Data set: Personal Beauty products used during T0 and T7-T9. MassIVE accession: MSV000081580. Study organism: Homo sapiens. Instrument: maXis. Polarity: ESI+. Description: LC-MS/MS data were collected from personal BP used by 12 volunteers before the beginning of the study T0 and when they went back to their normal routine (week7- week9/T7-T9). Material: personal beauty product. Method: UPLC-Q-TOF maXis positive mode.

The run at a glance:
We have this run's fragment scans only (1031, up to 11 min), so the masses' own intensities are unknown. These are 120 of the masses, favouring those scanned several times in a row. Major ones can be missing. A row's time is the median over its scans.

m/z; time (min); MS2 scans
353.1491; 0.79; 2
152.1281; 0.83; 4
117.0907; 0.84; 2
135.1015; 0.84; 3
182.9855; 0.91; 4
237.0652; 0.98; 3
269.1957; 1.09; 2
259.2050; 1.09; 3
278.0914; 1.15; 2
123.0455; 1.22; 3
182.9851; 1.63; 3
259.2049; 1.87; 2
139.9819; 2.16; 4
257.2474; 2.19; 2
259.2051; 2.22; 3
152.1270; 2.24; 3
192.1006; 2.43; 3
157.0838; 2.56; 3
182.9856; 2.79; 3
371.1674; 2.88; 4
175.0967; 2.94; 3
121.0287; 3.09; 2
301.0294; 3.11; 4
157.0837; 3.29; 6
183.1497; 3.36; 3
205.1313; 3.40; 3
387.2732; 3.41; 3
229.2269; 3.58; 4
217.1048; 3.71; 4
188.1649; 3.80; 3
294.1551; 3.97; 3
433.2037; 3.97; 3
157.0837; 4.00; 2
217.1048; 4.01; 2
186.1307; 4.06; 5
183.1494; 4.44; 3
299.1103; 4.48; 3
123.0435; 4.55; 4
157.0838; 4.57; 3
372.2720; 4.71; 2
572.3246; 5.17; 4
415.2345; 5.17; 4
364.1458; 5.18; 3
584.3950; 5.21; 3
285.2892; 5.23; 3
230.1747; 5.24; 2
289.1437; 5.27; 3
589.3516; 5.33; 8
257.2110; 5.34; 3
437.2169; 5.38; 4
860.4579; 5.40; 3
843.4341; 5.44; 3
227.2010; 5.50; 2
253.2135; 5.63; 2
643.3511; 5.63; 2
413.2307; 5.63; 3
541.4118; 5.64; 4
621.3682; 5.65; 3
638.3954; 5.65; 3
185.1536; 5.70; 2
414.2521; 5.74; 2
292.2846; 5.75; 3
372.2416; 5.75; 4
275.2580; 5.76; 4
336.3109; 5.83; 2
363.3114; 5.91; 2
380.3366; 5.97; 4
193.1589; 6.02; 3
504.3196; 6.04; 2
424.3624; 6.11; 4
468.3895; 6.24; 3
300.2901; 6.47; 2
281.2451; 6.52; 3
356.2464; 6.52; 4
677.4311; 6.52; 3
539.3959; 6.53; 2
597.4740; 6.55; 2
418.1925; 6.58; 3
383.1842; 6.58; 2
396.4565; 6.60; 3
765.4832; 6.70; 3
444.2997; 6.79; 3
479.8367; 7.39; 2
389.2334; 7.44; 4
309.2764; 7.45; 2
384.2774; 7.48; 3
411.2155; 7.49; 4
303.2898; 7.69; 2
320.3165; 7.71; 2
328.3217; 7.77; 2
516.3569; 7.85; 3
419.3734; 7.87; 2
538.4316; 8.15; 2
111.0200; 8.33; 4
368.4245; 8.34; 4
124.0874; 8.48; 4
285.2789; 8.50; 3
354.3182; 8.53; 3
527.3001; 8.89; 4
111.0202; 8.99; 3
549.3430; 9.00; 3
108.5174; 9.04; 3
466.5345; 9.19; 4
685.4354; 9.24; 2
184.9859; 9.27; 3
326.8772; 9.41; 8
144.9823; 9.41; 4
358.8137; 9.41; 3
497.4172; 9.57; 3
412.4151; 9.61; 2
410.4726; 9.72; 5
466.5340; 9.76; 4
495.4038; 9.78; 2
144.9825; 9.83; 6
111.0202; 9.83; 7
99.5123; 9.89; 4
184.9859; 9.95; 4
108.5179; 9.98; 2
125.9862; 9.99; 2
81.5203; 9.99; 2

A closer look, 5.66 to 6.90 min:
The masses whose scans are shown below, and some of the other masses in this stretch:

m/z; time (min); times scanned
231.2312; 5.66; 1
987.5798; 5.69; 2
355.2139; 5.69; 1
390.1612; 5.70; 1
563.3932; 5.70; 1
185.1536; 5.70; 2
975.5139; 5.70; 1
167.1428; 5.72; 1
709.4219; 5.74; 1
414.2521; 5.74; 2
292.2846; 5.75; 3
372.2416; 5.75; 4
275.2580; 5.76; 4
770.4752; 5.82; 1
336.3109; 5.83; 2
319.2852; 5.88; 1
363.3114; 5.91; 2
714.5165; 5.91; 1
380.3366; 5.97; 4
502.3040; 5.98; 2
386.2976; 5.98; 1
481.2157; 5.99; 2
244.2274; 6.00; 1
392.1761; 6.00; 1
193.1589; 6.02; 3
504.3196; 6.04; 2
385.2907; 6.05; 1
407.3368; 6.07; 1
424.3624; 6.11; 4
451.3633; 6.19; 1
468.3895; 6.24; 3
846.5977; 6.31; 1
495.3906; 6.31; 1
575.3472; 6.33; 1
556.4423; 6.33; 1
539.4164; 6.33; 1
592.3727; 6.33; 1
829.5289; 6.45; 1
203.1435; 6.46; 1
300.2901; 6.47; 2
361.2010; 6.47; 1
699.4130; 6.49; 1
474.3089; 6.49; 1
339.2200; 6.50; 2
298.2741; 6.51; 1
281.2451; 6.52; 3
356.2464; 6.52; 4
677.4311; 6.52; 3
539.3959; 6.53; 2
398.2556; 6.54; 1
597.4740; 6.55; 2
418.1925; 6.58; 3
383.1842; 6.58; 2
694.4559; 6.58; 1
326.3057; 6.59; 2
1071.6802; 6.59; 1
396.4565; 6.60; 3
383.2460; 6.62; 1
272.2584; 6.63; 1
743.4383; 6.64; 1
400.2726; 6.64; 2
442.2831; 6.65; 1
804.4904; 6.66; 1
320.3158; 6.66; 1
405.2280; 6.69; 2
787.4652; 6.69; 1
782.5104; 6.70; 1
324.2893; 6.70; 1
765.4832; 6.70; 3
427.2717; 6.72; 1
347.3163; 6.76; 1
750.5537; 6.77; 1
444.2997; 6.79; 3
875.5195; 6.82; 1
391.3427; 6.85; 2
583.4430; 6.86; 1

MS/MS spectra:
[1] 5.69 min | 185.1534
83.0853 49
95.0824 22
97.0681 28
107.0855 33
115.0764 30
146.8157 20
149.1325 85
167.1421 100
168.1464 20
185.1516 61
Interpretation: [M+H]+ of C11H20O2; a weak lead is gamma-Undecalactone, CCCCCCCC1CCC(=O)O1 or something close to it. Confidence 0.52.
Peaks: 185.1516 C11H21O2+ precursor; 167.1421 C11H19O+; 149.1325 C11H17+; 115.0764 C6H11O2+; 107.0855 C8H11+; 83.0853 C6H11+
Possible structures for C11H20O2 [M+H]+ (probability): delta-Undecalactone, CCCCCCC1CCCC(=O)O1 (0.12); gamma-Undecalactone, CCCCCCCC1CCC(=O)O1 (0.12); CCCCCCC1(C)CCC(=O)O1 (0.09); 9-Methyldecano-4-lactone, CC(C)CCCCC1CCC(=O)O1 (0.04); 7-pentyloxepan-2-one, CCCCCC1CCCCC(=O)O1 (0.04); not listed (0.59)

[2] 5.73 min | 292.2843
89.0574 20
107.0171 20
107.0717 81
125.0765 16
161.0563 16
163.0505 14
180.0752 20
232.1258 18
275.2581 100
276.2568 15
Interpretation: Ion formula C16H38NO3+; adduct and structure open. This scan alone may not settle the call.

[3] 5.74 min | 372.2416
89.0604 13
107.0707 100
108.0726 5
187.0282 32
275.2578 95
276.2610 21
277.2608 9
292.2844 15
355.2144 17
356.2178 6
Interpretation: [M+NH4]+ of C16H34O6S; a weak lead is 2-(2-dodecoxyethoxy)ethyl hydrogen sulfate, CCCCCCCCCCCCOCCOCCOS(=O)(=O)O or something close to it. Confidence 0.61. Class: Organic sulfuric acids and derivatives.
Peaks: 355.2144 C16H35O6S+; 275.2578 C16H35O3+; 187.0282 C4H11O6S+; 107.0707 C4H11O3+; 89.0604 C4H9O2+

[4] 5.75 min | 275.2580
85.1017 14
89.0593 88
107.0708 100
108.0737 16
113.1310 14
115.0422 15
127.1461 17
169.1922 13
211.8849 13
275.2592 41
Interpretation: [M+H]+ of C16H34O3; a weak lead is 2-(2-dodecoxyethoxy)ethanol, CCCCCCCCCCCCOCCOCCO or something close to it. This scan alone may not settle the call. Confidence 0.52.
Peaks: 275.2592 C16H35O3+ precursor; 113.1310 C8H17+; 107.0708 C4H11O3+; 85.1017 C6H13+

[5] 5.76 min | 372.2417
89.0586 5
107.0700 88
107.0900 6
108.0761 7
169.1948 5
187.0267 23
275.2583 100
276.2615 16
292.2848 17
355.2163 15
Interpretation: [M+NH4]+ of C16H34O6S; a weak lead is 2-(2-dodecoxyethoxy)ethyl hydrogen sulfate, CCCCCCCCCCCCOCCOCCOS(=O)(=O)O or something close to it. Confidence 0.61. Class: Organic sulfuric acids and derivatives.
Peaks: 355.2163 C16H35O6S+; 275.2583 C16H35O3+; 187.0267 C4H11O6S+; 169.1948 C12H25+; 107.0700 C4H11O3+; 89.0586 C4H9O2+

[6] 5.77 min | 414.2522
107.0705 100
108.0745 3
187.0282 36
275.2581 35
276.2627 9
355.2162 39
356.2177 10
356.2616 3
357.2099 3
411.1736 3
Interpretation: Likely formula C18H36O7S ([M+NH4]+, ion C18H40NO7S+). Confidence 0.88.
Peaks: 355.2162 C16H35O6S+; 275.2581 C16H35O3+; 187.0282 C4H11O6S+; 107.0705 C4H11O3+
Possible structures for C18H36O7S [M+NH4]+ (probability): CCCCCCCCCCCCOCCOCCOS(=O)(=O)OC(C)=O (in silico) (0.16); not listed (0.84)

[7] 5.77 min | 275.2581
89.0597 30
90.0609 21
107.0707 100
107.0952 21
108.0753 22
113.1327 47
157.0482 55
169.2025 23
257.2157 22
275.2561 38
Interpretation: Ion formula probably C16H35O3+. This scan alone may not settle the call. Much of the strong signal is not assigned to this ion.

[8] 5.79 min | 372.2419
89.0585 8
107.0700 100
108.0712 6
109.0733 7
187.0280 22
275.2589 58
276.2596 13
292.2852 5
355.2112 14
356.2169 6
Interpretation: [M+NH4]+ of C16H34O6S; probably 2-(2-dodecoxyethoxy)ethyl hydrogen sulfate, CCCCCCCCCCCCOCCOCCOS(=O)(=O)O or a near isomer. Confidence 0.71. Class: Organic sulfuric acids and derivatives.
Peaks: 275.2589 C16H35O3+; 187.0280 C4H11O6S+; 107.0700 C4H11O3+; 89.0585 C4H9O2+

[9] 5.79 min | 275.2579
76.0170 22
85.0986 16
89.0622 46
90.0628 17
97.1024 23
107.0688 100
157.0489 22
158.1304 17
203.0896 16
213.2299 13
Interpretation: Ion formula probably C16H35O3+. This scan alone may not settle the call.

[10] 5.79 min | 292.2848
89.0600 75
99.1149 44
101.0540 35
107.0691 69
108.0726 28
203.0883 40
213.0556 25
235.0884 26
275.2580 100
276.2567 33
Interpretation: Elutes with scan 4, and together they fit one molecule, C16H34O3, as [M+H]+ there and [M+NH4]+ here. That would make the ion C16H38NO3+.

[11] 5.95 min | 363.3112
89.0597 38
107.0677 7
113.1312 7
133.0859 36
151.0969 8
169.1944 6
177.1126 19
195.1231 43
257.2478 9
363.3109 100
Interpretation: Tentative: 3,6,9,12-Tetraoxatetracosan-1-ol (C20H42O5, [M+H]+), CCCCCCCCCCCCOCCOCCOCCOCCO, or a close isomer. Branching and double-bond position are not determined by this spectrum.
Peaks: 363.3109 C20H43O5+ precursor; 257.2478 C16H33O2+; 195.1231 C8H19O5+; 169.1944 C12H25+; 151.0969 C6H15O4+

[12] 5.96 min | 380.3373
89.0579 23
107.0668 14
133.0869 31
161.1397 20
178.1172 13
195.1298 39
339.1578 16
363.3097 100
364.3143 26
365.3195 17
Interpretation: Elutes with scan 11, and the two masses fit one molecule, C20H42O5, as [M+H]+ there and [M+NH4]+ here. So this ion is probably C20H46NO5+.

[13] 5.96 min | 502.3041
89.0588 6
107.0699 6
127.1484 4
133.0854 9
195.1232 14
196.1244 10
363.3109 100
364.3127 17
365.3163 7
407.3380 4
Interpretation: By mass alone: 107.0699 C4H11O3+, 89.0588 C4H9O2+.

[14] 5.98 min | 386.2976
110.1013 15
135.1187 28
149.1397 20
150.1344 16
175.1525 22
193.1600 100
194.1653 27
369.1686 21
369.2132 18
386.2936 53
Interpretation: By mass alone: 149.1397 C5H17N4O+.

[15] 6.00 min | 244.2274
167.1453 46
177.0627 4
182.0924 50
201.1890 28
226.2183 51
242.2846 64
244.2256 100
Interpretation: Ion formula probably C14H30NO2+.

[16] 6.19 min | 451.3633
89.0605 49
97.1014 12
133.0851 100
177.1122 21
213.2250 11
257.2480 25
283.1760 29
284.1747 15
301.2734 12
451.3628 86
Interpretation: [M+H]+ of C24H50O7; a weak lead is Hexaethylene glycol monododecyl ether, CCCCCCCCCCCCOCCOCCOCCOCCOCCOCCO or something close to it. Confidence 0.52. Class: Organooxygen compounds.
Peaks: 451.3628 C24H51O7+ precursor; 301.2734 C18H37O3+; 283.1760 C12H27O7+; 257.2480 C16H33O2+; 97.1014 C7H13+
Possible structures for C24H50O7 [M+H]+ (probability): Hexaethylene glycol monododecyl ether, CCCCCCCCCCCCOCCOCCOCCOCCOCCOCCO (0.42); not listed (0.58)

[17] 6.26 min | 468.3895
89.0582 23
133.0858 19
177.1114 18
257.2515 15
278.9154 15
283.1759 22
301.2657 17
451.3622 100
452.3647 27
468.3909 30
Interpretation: Appears at about the same time as scan 16, and together they fit one molecule, C24H50O7, as [M+H]+ there and [M+NH4]+ here. So this ion is probably C24H54NO7+.
Peaks: 468.3909 C24H54NO7+ precursor; 451.3622 C24H51O7+; 283.1759 C12H27O7+

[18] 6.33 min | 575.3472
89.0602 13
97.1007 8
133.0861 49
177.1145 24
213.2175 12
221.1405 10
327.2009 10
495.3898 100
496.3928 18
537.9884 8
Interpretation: [M+H]+ of C26H54O11S; probably CCCCCCCCCCCCOCCOCCOCCOCCOCCOCCOCCOS(=O)(=O)O or a near isomer. Confidence 0.73.
Peaks: 495.3898 C26H55O8+; 327.2009 C14H31O8+; 133.0861 C6H13O3+; 97.1007 C7H13+; 89.0602 C4H9O2+

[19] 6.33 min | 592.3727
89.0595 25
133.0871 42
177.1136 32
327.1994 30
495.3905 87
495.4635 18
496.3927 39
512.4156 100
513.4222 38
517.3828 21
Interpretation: Elutes with scan 18, and the two masses fit one molecule, C26H54O11S, as [M+H]+ there and [M+NH4]+ here. The ion is then C26H58NO11S+.

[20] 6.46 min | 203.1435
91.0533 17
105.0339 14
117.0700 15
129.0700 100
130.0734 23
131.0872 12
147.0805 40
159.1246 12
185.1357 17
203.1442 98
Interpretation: Likely formula C14H18O ([M+H]+, ion C14H19O+). Confidence 0.87.
Peaks: 203.1442 C14H19O+ precursor; 147.0805 C10H11O+; 129.0700 C10H9+; 117.0700 C9H9+; 105.0339 C7H5O+; 91.0533 C7H7+
Possible structures for C14H18O [M+H]+ (probability): Jasminaldehyde, CCCCCC(C=O)=Cc1ccccc1 (0.23); 2-methyl-7-phenylhepta-1,6-dien-3-ol, C=C(C)C(O)CCC=Cc1ccccc1 (0.04); 3-tert-butyl-3,4-dihydro-2H-naphthalen-1-one, CC(C)(C)C1CC(=O)c2ccccc2C1 (0.03); not listed (0.70)

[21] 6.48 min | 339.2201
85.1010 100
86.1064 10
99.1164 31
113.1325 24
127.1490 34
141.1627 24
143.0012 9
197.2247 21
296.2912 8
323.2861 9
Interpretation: By mass alone: 141.1627 C10H21+, 127.1490 C9H19+, 113.1325 C8H17+, 99.1164 C7H15+, 85.1010 C6H13+.

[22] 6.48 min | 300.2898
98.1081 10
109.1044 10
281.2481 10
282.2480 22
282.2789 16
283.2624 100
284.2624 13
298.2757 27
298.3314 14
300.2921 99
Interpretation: Likely formula C18H37NO2 ([M+H]+, ion C18H38NO2+). Confidence 0.84.
Peaks: 300.2921 C18H38NO2+ precursor; 283.2624 C18H35O2+; 282.2789 C18H36NO+
Possible structures for C18H37NO2 [M+H]+ (probability): Palmitoylethanolamide, CCCCCCCCCCCCCCCC(=O)NCCO (0.08); not listed (0.92)

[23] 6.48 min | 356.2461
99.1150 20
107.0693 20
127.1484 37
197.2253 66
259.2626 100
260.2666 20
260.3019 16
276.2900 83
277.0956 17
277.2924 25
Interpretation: Mass differences fit SO3 to 276.2900. By mass alone: 127.1484 C9H19+, 107.0693 C4H11O3+.

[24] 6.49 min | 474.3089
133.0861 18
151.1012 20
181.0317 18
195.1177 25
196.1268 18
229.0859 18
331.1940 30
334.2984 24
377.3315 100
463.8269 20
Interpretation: Ion formula probably C21H48NO8S+. This scan alone may not settle the call.

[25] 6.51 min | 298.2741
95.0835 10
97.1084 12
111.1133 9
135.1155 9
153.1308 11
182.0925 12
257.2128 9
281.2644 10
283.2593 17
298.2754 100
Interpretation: Ion formula probably C18H36NO2+.

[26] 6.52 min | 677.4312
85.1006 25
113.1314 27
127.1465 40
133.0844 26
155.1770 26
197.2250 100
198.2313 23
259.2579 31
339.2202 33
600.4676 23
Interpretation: By mass alone: 113.1314 C8H17+, 85.1006 C6H13+.

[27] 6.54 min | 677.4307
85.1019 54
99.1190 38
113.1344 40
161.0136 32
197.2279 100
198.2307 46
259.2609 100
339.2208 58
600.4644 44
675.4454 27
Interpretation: The ion at 339.2208 would be the monomer if this is a proton-bound dimer. By mass alone: 85.1019 C6H13+.

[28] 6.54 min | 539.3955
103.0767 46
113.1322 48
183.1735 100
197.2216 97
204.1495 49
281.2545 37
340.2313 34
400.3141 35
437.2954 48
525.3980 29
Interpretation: By mass alone: 113.1322 C8H17+, 103.0767 C5H11O2+.

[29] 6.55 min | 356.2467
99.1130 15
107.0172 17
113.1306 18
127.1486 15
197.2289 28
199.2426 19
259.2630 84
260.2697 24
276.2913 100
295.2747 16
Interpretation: Mass differences fit SO3 to 276.2913. By mass alone: 127.1486 C9H19+.

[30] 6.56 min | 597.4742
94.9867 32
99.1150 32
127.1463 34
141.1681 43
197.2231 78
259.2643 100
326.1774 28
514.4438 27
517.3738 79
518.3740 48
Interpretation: Ion formula probably C35H65O7+. This scan alone may not settle the call. Much of the strong signal is not assigned to this ion.

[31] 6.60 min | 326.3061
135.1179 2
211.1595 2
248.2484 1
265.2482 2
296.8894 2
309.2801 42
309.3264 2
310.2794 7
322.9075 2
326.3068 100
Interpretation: Ion formula C20H40NO2+; adduct and structure open. This scan alone may not settle the call. Confidence 0.96.
Peaks: 326.3068 C20H40NO2+ precursor; 309.2801 C20H37O2+; 135.1179 C10H15+

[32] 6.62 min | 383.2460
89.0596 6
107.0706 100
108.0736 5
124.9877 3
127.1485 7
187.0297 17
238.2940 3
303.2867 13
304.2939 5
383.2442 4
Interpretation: [M+H]+ of C18H38O6S; probably 2-(2-tetradecoxyethoxy)ethyl hydrogen sulfate, CCCCCCCCCCCCCCOCCOCCOS(=O)(=O)O or a near isomer. Confidence 0.72. Class: Organic sulfuric acids and derivatives.
Peaks: 383.2442 C18H39O6S+ precursor; 303.2867 C18H39O3+; 127.1485 C9H19+; 107.0706 C4H11O3+; 89.0596 C4H9O2+

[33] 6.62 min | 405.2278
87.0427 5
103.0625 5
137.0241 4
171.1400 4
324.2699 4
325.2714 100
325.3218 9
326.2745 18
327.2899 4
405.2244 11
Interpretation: Elutes with scan 32, and the two masses fit one molecule, C18H38O6S, as [M+H]+ there and [M+Na]+ here. [M+Na]+ of C18H38O6S; probably 2-(2-tetradecoxyethoxy)ethyl hydrogen sulfate, CCCCCCCCCCCCCCOCCOCCOS(=O)(=O)O or a near isomer. Another ion of the same compound would help confirm this. Confidence 0.70.
Peaks: 405.2244 C18H38NaO6S+ precursor; 325.2714 C18H38NaO3+; 87.0427 C4H7O2+

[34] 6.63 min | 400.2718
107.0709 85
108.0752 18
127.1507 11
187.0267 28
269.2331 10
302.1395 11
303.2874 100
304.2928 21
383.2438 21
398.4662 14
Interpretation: Appears at about the same time as scan 32, and together they fit one molecule, C18H38O6S, as [M+H]+ there and [M+NH4]+ here. That would make the ion C18H42NO6S+.
Peaks: 383.2438 C18H39O6S+; 303.2874 C18H39O3+; 187.0267 C4H11O6S+; 107.0709 C4H11O3+
Possible structures for C18H38O6S [M+NH4]+ (probability): 2-(2-tetradecoxyethoxy)ethyl hydrogen sulfate, CCCCCCCCCCCCCCOCCOCCOS(=O)(=O)O (0.37); not listed (0.63)

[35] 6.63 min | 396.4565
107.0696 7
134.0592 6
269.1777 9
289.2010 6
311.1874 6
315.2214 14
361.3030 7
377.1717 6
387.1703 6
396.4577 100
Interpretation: By mass alone: 107.0696 C4H11O3+.

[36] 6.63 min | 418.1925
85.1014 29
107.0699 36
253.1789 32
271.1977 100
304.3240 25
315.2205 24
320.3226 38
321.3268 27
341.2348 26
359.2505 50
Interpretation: By mass alone: 107.0699 C4H11O3+, 85.1014 C6H13+.

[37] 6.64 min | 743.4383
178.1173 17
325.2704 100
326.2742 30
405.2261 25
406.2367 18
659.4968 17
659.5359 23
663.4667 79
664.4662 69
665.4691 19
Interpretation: Mass differences fit HPO3 to 663.4667.

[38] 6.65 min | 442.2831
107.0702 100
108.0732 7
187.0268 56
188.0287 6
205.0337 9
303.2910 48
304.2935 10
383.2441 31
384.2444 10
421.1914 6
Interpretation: By mass alone: 107.0702 C4H11O3+.

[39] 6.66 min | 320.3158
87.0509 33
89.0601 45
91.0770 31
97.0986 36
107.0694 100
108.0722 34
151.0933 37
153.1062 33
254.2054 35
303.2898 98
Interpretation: Mass differences fit NH3 to 303.2898. By mass alone: 107.0694 C4H11O3+, 89.0601 C4H9O2+. Commonly read as 89.0601 (polyethylene glycol unit), though other structures fit.

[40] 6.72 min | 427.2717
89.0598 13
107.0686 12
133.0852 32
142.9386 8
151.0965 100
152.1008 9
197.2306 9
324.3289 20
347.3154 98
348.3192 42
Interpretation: [M+H]+ of C20H42O7S; a weak lead is 2-[2-(2-tetradecoxyethoxy)ethoxy]ethyl hydrogen sulfate, CCCCCCCCCCCCCCOCCOCCOCCOS(=O)(=O)O or something close to it. Confidence 0.59.
Peaks: 347.3154 C20H43O4+; 151.0965 C6H15O4+; 133.0852 C6H13O3+; 89.0598 C4H9O2+

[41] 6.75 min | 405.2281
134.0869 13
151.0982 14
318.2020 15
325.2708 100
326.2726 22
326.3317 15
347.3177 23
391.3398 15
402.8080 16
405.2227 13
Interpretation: Comes out with scan 32, and together they fit one molecule, C18H38O6S, as [M+H]+ there and [M+Na]+ here. The ion is then C18H38NaO6S+.

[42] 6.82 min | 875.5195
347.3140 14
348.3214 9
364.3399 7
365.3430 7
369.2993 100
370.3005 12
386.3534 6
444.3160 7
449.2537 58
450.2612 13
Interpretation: [2M+Na]+ of C20H42O7S; probably 2-[2-(2-tetradecoxyethoxy)ethoxy]ethyl hydrogen sulfate, CCCCCCCCCCCCCCOCCOCCOCCOS(=O)(=O)O or a near isomer. Confidence 0.72. Class: Organic sulfuric acids and derivatives. Another ion of the same compound would help confirm this.
Peaks: 365.3430 C24H45O2+; 347.3140 C20H43O4+

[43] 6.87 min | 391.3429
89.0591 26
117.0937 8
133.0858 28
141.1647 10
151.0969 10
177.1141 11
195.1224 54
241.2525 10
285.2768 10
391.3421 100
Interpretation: [M+H]+ of C22H46O5; a weak lead is 2-[2-[2-(2-tetradecoxyethoxy)ethoxy]ethoxy]ethanol, CCCCCCCCCCCCCCOCCOCCOCCOCCO or something close to it. Confidence 0.51. Class: Organooxygen compounds.
Peaks: 391.3421 C22H47O5+ precursor; 285.2768 C18H37O2+; 241.2525 C16H33O+; 195.1224 C8H19O5+; 151.0969 C6H15O4+; 141.1647 C10H21+
Possible structures for C22H46O5 [M+H]+ (probability): 2-[2-[2-(2-tetradecoxyethoxy)ethoxy]ethoxy]ethanol, CCCCCCCCCCCCCCOCCOCCOCCOCCO (0.48); not listed (0.52)

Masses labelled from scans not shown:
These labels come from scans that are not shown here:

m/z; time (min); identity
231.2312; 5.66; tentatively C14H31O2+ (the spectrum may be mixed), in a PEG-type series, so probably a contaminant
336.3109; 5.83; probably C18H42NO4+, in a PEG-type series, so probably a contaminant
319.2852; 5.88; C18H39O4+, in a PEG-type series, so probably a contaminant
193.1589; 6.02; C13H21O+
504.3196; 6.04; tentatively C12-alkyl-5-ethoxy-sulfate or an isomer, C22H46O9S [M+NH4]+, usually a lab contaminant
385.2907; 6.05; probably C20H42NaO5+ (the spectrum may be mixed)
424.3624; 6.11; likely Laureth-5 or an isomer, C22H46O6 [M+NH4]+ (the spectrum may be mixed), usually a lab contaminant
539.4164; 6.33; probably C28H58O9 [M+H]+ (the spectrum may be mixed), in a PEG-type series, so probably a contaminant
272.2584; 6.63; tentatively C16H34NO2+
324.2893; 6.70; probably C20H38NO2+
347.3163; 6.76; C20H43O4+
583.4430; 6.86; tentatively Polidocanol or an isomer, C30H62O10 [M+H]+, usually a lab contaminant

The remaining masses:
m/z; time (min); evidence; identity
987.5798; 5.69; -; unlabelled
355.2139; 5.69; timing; probably [M+H]+ of the molecule that gives 372.2416 (likely 2-(2-dodecoxyethoxy)ethyl hydrogen sulfate or an isomer), usually a lab contaminant
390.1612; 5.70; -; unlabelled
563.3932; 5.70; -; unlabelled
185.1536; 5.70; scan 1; tentatively gamma-Undecalactone or an isomer, C11H20O2 [M+H]+
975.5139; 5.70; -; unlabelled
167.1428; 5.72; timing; probably [M+H-H2O]+ of the molecule that gives 185.1536 (tentatively gamma-Undecalactone or an isomer)
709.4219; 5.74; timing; probably [2M+H]+ of the molecule that gives 372.2416 (likely 2-(2-dodecoxyethoxy)ethyl hydrogen sulfate or an isomer), usually a lab contaminant
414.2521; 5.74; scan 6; probably C18H36O7S [M+NH4]+
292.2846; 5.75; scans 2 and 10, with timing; probably [M+NH4]+ of the molecule that gives 275.2580 (tentatively 2-(2-dodecoxyethoxy)ethanol or an isomer), usually a lab contaminant
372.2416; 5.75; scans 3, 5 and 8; likely 2-(2-dodecoxyethoxy)ethyl hydrogen sulfate or an isomer, C16H34O6S [M+NH4]+, usually a lab contaminant
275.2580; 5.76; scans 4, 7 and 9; tentatively 2-(2-dodecoxyethoxy)ethanol or an isomer, C16H34O3 [M+H]+, usually a lab contaminant
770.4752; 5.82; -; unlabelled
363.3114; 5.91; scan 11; tentatively 3,6,9,12-Tetraoxatetracosan-1-ol or an isomer, C20H42O5 [M+H]+, usually a lab contaminant
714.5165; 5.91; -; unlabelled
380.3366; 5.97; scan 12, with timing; probably [M+NH4]+ of the molecule that gives 363.3114 (tentatively 3,6,9,12-Tetraoxatetracosan-1-ol or an isomer), usually a lab contaminant
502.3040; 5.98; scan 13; unlabelled
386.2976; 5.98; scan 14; unlabelled
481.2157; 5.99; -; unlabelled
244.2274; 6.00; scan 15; tentatively C14H30NO2+
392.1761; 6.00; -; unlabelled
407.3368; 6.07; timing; probably [M+H]+ of the molecule that gives 424.3624 (likely Laureth-5 or an isomer), usually a lab contaminant
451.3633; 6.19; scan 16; tentatively Hexaethylene glycol monododecyl ether or an isomer, C24H50O7 [M+H]+, usually a lab contaminant
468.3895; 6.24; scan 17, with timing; probably [M+NH4]+ of the molecule that gives 451.3633 (tentatively Hexaethylene glycol monododecyl ether or an isomer), usually a lab contaminant
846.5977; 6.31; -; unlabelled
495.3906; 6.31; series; probably a PEG-type polymer or detergent, in a series with steps of C2H4O
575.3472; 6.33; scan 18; likely CCCCCCCCCCCCOCCOCCOCCOCCOCCOCCOCCOS(=O)(=O)O or an isomer, C26H54O11S [M+H]+, usually a lab contaminant
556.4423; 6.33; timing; probably [M+NH4]+ of the molecule that gives 539.4164 (C28H58O9), in a PEG-type series, so probably a contaminant
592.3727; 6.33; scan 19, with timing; probably [M+NH4]+ of the molecule that gives 575.3472 (likely CCCCCCCCCCCCOCCOCCOCCOCCOCCOCCOCCOS(=O)(=O)O or an isomer), usually a lab contaminant
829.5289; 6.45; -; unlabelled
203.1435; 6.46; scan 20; probably C14H18O [M+H]+
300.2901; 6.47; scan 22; probably C18H37NO2 [M+H]+
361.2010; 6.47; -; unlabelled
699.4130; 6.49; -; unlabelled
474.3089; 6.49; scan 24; tentatively C21H48NO8S+
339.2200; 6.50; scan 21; unlabelled
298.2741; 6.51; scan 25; tentatively C18H36NO2+
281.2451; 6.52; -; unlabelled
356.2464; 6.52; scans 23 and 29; unlabelled
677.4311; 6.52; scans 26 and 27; unlabelled
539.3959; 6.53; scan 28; unlabelled
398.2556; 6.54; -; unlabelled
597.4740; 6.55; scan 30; tentatively C35H65O7+ (the spectrum may be mixed)
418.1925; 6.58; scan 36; unlabelled
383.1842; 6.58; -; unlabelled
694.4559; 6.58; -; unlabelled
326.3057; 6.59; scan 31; probably C20H40NO2+
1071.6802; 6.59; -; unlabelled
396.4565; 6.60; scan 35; unlabelled
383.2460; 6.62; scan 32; likely 2-(2-tetradecoxyethoxy)ethyl hydrogen sulfate or an isomer, C18H38O6S [M+H]+, usually a lab contaminant
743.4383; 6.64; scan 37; unlabelled
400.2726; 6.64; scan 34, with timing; probably [M+NH4]+ of the molecule that gives 383.2460 (C18H38O6S), usually a lab contaminant
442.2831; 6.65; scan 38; unlabelled
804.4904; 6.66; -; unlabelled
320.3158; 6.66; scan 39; unlabelled
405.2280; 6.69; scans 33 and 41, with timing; probably [M+Na]+ of the molecule that gives 383.2460 (C18H38O6S), usually a lab contaminant
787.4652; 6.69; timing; probably [2M+Na]+ of the molecule that gives 383.2460 (C18H38O6S), usually a lab contaminant
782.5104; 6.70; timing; probably [2M+NH4]+ of the molecule that gives 383.2460 (C18H38O6S), usually a lab contaminant
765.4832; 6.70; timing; probably [2M+H]+ of the molecule that gives 383.2460 (C18H38O6S), usually a lab contaminant
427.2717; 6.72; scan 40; tentatively 2-[2-(2-tetradecoxyethoxy)ethoxy]ethyl hydrogen sulfate or an isomer, C20H42O7S [M+H]+, usually a lab contaminant
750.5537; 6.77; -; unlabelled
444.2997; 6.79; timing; probably [M+NH4]+ of the molecule that gives 875.5195 (C20H42O7S), usually a lab contaminant
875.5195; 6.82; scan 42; likely 2-[2-(2-tetradecoxyethoxy)ethoxy]ethyl hydrogen sulfate or an isomer, C20H42O7S [2M+Na]+, usually a lab contaminant
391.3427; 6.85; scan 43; tentatively 2-[2-[2-(2-tetradecoxyethoxy)ethoxy]ethoxy]ethanol or an isomer, C22H46O5 [M+H]+, usually a lab contaminant

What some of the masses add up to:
- At 5.70 min, 2 masses probably come from one molecule, tentatively gamma-Undecalactone or an isomer (C11H20O2): 185.1536 [M+H]+ and 167.1428 [M+H-H2O]+.
- At 5.75 min, 3 masses probably come from one molecule, likely 2-(2-dodecoxyethoxy)ethyl hydrogen sulfate or an isomer (C16H34O6S), usually a lab contaminant: 372.2416 [M+NH4]+, 355.2139 [M+H]+ and 709.4219 [2M+H]+.
- At 5.76 min, 2 masses probably come from one molecule, tentatively 2-(2-dodecoxyethoxy)ethanol or an isomer (C16H34O3), usually a lab contaminant: 275.2580 [M+H]+ and 292.2846 [M+NH4]+.
- At 5.91 min, 2 masses probably come from one molecule, tentatively 3,6,9,12-Tetraoxatetracosan-1-ol or an isomer (C20H42O5), usually a lab contaminant: 363.3114 [M+H]+ and 380.3366 [M+NH4]+.
- At 6.11 min, 2 masses probably come from one molecule, likely Laureth-5 or an isomer (C22H46O6), usually a lab contaminant: 424.3624 [M+NH4]+ and 407.3368 [M+H]+.
- At 6.19 min, 2 masses probably come from one molecule, tentatively Hexaethylene glycol monododecyl ether or an isomer (C24H50O7), usually a lab contaminant: 451.3633 [M+H]+ and 468.3895 [M+NH4]+.
- At 6.33 min, 2 masses probably come from one molecule, likely CCCCCCCCCCCCOCCOCCOCCOCCOCCOCCOCCOS(=O)(=O)O or an isomer (C26H54O11S), usually a lab contaminant: 575.3472 [M+H]+ and 592.3727 [M+NH4]+.
- At 6.33 min, 2 masses probably come from one molecule, C28H58O9, in a PEG-type series, so probably a contaminant: 539.4164 [M+H]+ and 556.4423 [M+NH4]+.
- At 6.62 min, 6 masses probably come from one molecule, likely 2-(2-tetradecoxyethoxy)ethyl hydrogen sulfate or an isomer (C18H38O6S), usually a lab contaminant: 383.2460 [M+H]+, 405.2280 [M+Na]+, 400.2726 [M+NH4]+, 765.4832 [2M+H]+, 787.4652 [2M+Na]+ and 782.5104 [2M+NH4]+.
- At 6.82 min, 2 masses probably come from one molecule, likely 2-[2-(2-tetradecoxyethoxy)ethoxy]ethyl hydrogen sulfate or an isomer (C20H42O7S), usually a lab contaminant: 875.5195 [2M+Na]+ and 444.2997 [M+NH4]+.